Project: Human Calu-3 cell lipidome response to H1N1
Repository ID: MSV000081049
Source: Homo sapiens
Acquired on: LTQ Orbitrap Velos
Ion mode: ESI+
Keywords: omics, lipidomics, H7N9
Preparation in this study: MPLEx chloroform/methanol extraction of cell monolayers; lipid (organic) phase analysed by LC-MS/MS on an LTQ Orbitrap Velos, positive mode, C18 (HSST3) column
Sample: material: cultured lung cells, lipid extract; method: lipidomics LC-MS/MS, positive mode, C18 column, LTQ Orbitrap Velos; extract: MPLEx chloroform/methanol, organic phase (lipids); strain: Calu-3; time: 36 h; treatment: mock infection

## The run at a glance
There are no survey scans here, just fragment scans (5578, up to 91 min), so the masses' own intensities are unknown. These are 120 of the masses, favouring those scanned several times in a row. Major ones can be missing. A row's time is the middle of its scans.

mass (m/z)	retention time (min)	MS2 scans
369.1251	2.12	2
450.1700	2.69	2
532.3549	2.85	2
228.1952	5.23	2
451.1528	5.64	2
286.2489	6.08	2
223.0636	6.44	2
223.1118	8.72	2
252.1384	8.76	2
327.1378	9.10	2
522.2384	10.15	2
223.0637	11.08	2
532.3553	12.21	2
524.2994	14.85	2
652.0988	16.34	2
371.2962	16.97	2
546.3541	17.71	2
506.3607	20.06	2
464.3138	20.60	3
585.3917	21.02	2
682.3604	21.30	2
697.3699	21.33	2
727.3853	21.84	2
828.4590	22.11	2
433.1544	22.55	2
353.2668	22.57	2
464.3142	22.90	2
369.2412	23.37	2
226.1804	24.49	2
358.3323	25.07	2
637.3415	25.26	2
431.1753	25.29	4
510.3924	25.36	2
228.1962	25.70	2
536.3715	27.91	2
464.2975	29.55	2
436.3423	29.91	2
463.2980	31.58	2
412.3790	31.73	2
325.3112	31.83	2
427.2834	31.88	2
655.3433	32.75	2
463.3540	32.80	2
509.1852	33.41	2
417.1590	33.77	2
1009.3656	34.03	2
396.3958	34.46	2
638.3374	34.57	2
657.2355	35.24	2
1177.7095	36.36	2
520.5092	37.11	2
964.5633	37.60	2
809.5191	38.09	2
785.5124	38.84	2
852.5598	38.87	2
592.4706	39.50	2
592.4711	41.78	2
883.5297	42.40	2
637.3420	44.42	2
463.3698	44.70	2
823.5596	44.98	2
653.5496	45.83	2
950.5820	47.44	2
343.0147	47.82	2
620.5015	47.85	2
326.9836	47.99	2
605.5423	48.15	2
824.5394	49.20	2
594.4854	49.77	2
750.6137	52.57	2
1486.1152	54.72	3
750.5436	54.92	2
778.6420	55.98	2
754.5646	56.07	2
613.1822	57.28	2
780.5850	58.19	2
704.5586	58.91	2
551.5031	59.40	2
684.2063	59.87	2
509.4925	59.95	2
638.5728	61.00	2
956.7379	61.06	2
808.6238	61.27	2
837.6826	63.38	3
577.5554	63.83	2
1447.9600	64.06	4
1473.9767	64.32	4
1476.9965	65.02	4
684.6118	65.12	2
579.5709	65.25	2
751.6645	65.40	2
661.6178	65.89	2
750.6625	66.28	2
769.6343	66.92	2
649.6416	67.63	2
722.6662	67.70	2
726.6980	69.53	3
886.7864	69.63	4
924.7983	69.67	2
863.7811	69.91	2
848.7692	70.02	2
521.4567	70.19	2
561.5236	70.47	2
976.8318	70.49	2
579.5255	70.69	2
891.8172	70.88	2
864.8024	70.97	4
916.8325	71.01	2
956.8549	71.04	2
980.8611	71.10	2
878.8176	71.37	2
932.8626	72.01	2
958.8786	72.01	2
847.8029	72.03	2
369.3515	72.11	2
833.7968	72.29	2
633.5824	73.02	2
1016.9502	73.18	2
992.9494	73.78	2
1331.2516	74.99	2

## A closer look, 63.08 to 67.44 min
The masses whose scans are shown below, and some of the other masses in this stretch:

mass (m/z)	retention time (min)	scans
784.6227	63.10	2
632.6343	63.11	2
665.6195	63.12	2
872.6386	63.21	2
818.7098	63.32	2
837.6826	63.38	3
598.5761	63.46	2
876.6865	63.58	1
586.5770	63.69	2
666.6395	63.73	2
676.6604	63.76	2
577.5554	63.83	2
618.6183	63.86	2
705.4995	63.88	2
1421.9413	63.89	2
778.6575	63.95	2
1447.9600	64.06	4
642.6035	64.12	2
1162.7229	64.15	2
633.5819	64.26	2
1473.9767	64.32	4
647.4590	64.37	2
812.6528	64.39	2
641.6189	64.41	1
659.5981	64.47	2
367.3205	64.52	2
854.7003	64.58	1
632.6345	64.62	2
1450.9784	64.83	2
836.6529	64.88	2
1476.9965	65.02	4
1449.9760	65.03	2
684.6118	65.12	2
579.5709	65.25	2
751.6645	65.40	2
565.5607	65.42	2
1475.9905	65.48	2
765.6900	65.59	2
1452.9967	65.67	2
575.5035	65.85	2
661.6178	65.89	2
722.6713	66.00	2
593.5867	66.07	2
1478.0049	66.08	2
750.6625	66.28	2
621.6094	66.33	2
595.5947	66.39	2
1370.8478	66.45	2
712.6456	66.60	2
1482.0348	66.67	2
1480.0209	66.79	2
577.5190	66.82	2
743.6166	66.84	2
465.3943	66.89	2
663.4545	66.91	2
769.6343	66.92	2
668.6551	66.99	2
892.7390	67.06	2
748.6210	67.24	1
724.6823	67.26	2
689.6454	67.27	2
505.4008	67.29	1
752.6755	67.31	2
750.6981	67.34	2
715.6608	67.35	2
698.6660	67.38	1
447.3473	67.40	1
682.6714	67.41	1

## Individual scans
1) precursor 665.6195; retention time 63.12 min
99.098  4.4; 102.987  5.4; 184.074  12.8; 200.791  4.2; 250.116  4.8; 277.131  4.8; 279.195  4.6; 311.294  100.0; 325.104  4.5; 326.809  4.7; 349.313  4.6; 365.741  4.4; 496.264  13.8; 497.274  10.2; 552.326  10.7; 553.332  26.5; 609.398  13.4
Tentative formulas, best first: C41H81N2O4+ 0.16.

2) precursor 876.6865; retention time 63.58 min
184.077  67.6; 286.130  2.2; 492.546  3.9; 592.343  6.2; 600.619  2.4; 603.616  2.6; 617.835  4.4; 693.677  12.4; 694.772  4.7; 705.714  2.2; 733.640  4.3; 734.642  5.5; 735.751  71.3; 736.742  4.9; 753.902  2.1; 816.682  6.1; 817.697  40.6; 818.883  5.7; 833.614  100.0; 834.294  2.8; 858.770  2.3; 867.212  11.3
Tentative composition C52H95NO7P+. Some main peaks are unassigned, so the spectrum may be mixed.

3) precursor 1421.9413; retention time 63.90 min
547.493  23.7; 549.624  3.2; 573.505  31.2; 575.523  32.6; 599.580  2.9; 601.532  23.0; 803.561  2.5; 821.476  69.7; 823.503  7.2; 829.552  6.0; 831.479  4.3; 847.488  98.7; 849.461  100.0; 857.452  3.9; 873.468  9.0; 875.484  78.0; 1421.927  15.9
Tentative composition C77H140NaO17P2+. Another ion of the same compound would help confirm this. Some main peaks are unassigned, so the spectrum may be mixed.

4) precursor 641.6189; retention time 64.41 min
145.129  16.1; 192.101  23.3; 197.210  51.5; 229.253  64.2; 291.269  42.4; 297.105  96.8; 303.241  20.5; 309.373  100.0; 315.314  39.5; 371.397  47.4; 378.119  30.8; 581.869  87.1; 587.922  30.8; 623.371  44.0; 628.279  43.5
Tentative composition C39H81N2O4+. Another ion of the same compound would help confirm this.

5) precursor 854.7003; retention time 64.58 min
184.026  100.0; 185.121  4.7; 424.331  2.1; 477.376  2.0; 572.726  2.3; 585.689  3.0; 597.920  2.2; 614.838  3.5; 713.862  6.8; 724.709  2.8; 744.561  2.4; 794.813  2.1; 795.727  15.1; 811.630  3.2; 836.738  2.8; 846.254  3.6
Tentative composition C50H97NO7P+. A better scan would help confirm this.

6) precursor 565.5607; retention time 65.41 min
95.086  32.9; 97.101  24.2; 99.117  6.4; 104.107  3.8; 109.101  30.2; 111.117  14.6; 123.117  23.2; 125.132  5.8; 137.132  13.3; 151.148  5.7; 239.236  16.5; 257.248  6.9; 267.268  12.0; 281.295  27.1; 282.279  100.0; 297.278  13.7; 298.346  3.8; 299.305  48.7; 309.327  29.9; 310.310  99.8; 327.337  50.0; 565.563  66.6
Small ions: 151.148 C11H19+, 137.132 C10H17+, 125.132 C9H17+, 123.117 C9H15+, 111.117 C8H15+, 109.101 C8H13+, 99.117 C7H15+, 97.101 C7H13+, 95.086 C7H11+.

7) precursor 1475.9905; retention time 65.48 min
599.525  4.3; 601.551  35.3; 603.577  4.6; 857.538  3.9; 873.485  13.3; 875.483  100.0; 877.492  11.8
Tentative composition C81H146NaO17P2+. A better scan would help confirm this. Some main peaks are unassigned, so the spectrum may be mixed.

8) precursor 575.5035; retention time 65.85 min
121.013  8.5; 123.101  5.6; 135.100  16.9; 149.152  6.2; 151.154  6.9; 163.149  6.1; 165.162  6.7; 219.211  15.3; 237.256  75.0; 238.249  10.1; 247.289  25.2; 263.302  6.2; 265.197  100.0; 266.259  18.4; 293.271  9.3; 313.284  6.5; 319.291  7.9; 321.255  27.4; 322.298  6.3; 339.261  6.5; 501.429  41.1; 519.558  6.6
Tentative composition C37H67O4+.

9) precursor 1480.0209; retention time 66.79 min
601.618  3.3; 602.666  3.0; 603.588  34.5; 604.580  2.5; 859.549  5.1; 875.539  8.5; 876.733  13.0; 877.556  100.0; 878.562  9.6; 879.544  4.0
Tentative composition C81H150NaO17P2+. A better scan would help confirm this. Some main peaks are unassigned, so the spectrum may be mixed.

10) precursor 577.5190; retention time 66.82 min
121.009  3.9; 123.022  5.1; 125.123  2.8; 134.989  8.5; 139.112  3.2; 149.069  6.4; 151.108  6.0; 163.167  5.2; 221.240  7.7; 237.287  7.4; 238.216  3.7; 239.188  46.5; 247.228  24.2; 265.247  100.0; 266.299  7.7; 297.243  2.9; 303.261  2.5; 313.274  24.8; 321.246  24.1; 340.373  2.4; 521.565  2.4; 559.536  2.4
Composition C37H69O4+; not identified further. A better scan would help confirm this.

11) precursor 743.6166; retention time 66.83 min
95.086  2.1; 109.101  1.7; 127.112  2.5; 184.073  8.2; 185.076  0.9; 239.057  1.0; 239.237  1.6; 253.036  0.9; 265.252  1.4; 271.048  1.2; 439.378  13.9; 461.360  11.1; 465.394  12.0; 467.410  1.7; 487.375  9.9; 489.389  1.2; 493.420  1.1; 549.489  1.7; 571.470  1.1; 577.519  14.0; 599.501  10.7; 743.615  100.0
Small ions: 127.112 C8H15O+, 109.101 C8H13+, 95.086 C7H11+. Tentative formulas, best first: C42H83N2O8+ 0.25.

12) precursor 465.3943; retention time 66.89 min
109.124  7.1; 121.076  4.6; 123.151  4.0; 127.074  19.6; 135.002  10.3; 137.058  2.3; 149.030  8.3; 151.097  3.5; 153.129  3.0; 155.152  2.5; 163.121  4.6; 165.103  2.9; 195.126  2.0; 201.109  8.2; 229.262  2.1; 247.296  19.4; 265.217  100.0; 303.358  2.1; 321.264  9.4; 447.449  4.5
Likely formula C29H54O5 ([M+H-H2O]+, ion C29H53O4+). Estimated probability 0.87. Class: Glycerolipids. A better scan would help confirm this.
Peak assignments: m/z 265.217 C17H29O2+

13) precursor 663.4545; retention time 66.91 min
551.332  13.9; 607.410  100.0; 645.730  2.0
Composition C42H64O4P+; not identified further. A better scan would help confirm this.

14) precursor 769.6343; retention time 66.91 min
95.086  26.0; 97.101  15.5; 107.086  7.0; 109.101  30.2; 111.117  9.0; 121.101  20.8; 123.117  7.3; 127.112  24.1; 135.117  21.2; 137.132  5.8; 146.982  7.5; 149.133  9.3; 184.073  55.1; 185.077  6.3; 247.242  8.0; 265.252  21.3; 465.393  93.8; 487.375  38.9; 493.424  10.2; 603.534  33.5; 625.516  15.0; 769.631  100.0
Small ions: 149.133 C11H17+, 137.132 C10H17+, 135.117 C10H15+, 123.117 C9H15+, 121.101 C9H13+, 111.117 C8H15+, 109.101 C8H13+, 107.086 C8H11+, 97.101 C7H13+, 95.086 C7H11+.

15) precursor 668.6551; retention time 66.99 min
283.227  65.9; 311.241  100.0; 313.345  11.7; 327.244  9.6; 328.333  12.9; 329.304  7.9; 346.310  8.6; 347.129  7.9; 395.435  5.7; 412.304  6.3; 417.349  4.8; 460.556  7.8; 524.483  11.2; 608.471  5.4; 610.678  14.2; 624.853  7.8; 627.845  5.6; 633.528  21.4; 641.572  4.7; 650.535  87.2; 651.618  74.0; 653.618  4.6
Tentative composition C42H86NO4+. A better scan would help confirm this.

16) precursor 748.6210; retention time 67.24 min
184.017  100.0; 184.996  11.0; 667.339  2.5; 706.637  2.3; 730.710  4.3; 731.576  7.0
Tentative formulas, best first: C42H87NO7P+ 0.45.

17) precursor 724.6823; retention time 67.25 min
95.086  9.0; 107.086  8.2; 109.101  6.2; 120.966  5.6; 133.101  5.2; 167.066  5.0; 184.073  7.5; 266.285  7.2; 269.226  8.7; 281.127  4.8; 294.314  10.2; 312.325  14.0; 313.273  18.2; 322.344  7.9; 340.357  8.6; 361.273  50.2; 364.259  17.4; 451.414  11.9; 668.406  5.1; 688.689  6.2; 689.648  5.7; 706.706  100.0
Tentative composition C45H90NO5+. A better scan would help confirm this.

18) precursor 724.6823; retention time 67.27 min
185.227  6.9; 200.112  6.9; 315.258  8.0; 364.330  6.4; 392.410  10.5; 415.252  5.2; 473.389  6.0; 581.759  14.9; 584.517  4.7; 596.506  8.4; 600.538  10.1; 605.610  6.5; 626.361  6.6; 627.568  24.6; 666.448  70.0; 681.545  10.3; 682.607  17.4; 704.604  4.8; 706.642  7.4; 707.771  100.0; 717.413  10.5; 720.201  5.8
Tentative composition C45H90NO5+. Some main peaks are unassigned, so the spectrum may be mixed.

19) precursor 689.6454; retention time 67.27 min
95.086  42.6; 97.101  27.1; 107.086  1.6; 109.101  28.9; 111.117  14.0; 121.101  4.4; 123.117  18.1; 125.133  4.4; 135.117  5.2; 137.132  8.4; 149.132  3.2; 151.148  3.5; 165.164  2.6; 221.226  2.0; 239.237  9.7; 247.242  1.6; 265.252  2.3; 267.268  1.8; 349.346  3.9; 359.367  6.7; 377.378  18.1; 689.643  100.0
Tentative composition C45H85O4+. Estimated probability 0.52.
Peak assignments: m/z 689.643 precursor; m/z 377.378 C26H49O+; m/z 359.367 C26H47+; m/z 349.346 C24H45O+; m/z 267.268 C18H35O+; m/z 265.252 C18H33O+; m/z 239.237 C16H31O+; m/z 221.226 C16H29+; m/z 165.164 C12H21+; m/z 151.148 C11H19+; m/z 149.132 C11H17+; m/z 137.132 C10H17+; m/z 135.117 C10H15+; m/z 125.133 C9H17+; m/z 123.117 C9H15+; m/z 121.101 C9H13+; m/z 111.117 C8H15+; m/z 109.101 C8H13+; m/z 97.101 C7H13+; m/z 95.086 C7H11+

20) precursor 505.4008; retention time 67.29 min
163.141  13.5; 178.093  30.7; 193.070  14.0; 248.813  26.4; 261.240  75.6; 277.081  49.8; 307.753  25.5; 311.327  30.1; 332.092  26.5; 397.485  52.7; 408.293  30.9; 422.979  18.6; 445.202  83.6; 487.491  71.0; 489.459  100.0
Tentative composition C30H53N2O4+. A better scan would help confirm this.

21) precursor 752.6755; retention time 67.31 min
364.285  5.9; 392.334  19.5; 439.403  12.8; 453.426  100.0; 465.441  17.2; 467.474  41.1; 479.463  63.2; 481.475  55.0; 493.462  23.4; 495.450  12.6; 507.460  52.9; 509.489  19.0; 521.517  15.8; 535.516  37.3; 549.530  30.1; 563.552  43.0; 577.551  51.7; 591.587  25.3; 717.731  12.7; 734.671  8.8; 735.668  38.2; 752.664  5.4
Composition C46H90NO6+; not identified further. A better scan would help confirm this.

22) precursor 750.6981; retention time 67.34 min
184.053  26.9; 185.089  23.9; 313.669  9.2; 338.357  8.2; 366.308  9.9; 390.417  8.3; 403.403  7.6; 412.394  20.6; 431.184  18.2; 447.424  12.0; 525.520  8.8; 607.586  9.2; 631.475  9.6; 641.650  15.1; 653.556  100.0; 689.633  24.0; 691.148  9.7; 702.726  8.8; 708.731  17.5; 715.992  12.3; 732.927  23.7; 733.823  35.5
Tentative composition C47H92NO5+.

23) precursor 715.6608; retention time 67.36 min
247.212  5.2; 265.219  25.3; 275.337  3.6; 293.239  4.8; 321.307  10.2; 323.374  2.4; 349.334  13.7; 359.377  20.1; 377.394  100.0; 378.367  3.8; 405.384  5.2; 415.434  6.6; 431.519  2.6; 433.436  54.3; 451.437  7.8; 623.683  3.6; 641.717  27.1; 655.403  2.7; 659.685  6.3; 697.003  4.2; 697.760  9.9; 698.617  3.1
Composition C47H87O4+; not identified further. A better scan would help confirm this.

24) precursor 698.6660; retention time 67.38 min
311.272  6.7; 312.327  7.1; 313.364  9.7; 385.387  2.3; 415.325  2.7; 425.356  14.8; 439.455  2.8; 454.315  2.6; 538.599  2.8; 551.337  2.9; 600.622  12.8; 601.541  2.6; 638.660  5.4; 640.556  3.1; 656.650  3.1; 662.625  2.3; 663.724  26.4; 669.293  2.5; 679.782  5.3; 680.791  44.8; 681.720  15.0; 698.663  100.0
Tentative composition C43H88NO5+. A better scan would help confirm this.

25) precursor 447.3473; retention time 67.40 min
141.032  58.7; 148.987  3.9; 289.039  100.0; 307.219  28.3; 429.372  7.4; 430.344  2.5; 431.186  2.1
Tentative composition C28H47O4+. A better scan would help confirm this. Some main peaks are unassigned, so the spectrum may be mixed.

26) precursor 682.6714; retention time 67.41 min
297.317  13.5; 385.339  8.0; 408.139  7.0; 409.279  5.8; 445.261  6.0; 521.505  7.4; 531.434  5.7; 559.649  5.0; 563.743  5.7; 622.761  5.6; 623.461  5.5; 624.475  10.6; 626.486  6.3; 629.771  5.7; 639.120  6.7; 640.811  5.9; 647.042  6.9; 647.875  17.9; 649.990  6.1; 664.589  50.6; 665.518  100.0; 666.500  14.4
Tentative composition C43H88NO4+. Some main peaks are unassigned, so the spectrum may be mixed.

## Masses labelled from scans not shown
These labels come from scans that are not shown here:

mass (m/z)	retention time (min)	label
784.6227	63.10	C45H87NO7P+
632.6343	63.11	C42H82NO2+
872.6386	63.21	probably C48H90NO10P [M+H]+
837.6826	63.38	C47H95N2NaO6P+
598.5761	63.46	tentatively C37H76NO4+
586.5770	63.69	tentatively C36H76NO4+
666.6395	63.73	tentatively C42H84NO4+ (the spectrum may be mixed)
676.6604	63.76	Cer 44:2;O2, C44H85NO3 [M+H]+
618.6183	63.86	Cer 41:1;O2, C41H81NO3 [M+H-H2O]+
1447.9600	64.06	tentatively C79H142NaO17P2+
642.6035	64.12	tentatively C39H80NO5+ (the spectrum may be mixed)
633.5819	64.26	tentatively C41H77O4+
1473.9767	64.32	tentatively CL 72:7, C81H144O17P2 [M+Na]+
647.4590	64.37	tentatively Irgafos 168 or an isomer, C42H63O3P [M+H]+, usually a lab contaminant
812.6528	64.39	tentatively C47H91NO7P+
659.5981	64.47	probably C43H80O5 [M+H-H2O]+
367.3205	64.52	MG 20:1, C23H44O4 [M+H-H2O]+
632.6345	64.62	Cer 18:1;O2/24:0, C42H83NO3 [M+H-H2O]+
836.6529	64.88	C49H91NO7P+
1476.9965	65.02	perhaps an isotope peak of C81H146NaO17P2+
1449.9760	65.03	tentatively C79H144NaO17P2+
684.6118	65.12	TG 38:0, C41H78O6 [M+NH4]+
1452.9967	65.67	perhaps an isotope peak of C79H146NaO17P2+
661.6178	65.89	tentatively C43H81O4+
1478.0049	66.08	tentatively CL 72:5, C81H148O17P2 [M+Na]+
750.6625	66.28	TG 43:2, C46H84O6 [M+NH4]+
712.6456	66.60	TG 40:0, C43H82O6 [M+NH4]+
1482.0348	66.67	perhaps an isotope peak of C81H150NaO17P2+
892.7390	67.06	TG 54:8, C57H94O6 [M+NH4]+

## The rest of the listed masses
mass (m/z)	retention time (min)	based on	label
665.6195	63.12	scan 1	unknown
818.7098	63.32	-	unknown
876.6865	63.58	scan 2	tentatively C52H95NO7P+ (the spectrum may be mixed)
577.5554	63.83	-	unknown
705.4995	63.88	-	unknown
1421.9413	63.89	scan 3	tentatively C77H140NaO17P2+ (the spectrum may be mixed)
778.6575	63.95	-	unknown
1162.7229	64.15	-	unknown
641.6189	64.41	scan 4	tentatively C39H81N2O4+
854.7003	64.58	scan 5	tentatively C50H97NO7P+
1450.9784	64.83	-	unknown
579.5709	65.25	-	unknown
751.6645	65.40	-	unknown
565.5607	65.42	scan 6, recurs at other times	unknown (perhaps background, or a peak's tail)
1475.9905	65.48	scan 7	tentatively C81H146NaO17P2+ (the spectrum may be mixed)
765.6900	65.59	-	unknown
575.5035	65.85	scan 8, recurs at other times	tentatively C37H67O4+ (perhaps background, or a peak's tail)
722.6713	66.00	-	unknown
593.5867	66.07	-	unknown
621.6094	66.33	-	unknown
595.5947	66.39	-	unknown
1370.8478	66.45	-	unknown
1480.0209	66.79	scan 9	tentatively C81H150NaO17P2+ (the spectrum may be mixed)
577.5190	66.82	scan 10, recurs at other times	probably C37H69O4+ (perhaps background, or a peak's tail)
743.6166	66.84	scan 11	unknown
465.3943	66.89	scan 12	probably C29H54O5 [M+H-H2O]+
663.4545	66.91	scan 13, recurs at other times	probably C42H64O4P+ (perhaps background, or a peak's tail)
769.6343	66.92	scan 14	unknown
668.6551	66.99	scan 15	tentatively C42H86NO4+
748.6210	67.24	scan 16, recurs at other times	unknown (perhaps background, or a peak's tail)
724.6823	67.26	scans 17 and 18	tentatively C45H90NO5+
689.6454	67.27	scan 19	tentatively C45H85O4+
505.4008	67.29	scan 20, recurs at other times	tentatively C30H53N2O4+ (perhaps background, or a peak's tail)
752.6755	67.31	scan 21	probably C46H90NO6+
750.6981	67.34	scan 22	tentatively C47H92NO5+
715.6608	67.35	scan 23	probably C47H87O4+
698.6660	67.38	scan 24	tentatively C43H88NO5+
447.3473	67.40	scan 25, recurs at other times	tentatively C28H47O4+ (the spectrum may be mixed) (perhaps background, or a peak's tail)
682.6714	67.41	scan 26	tentatively C43H88NO4+ (the spectrum may be mixed)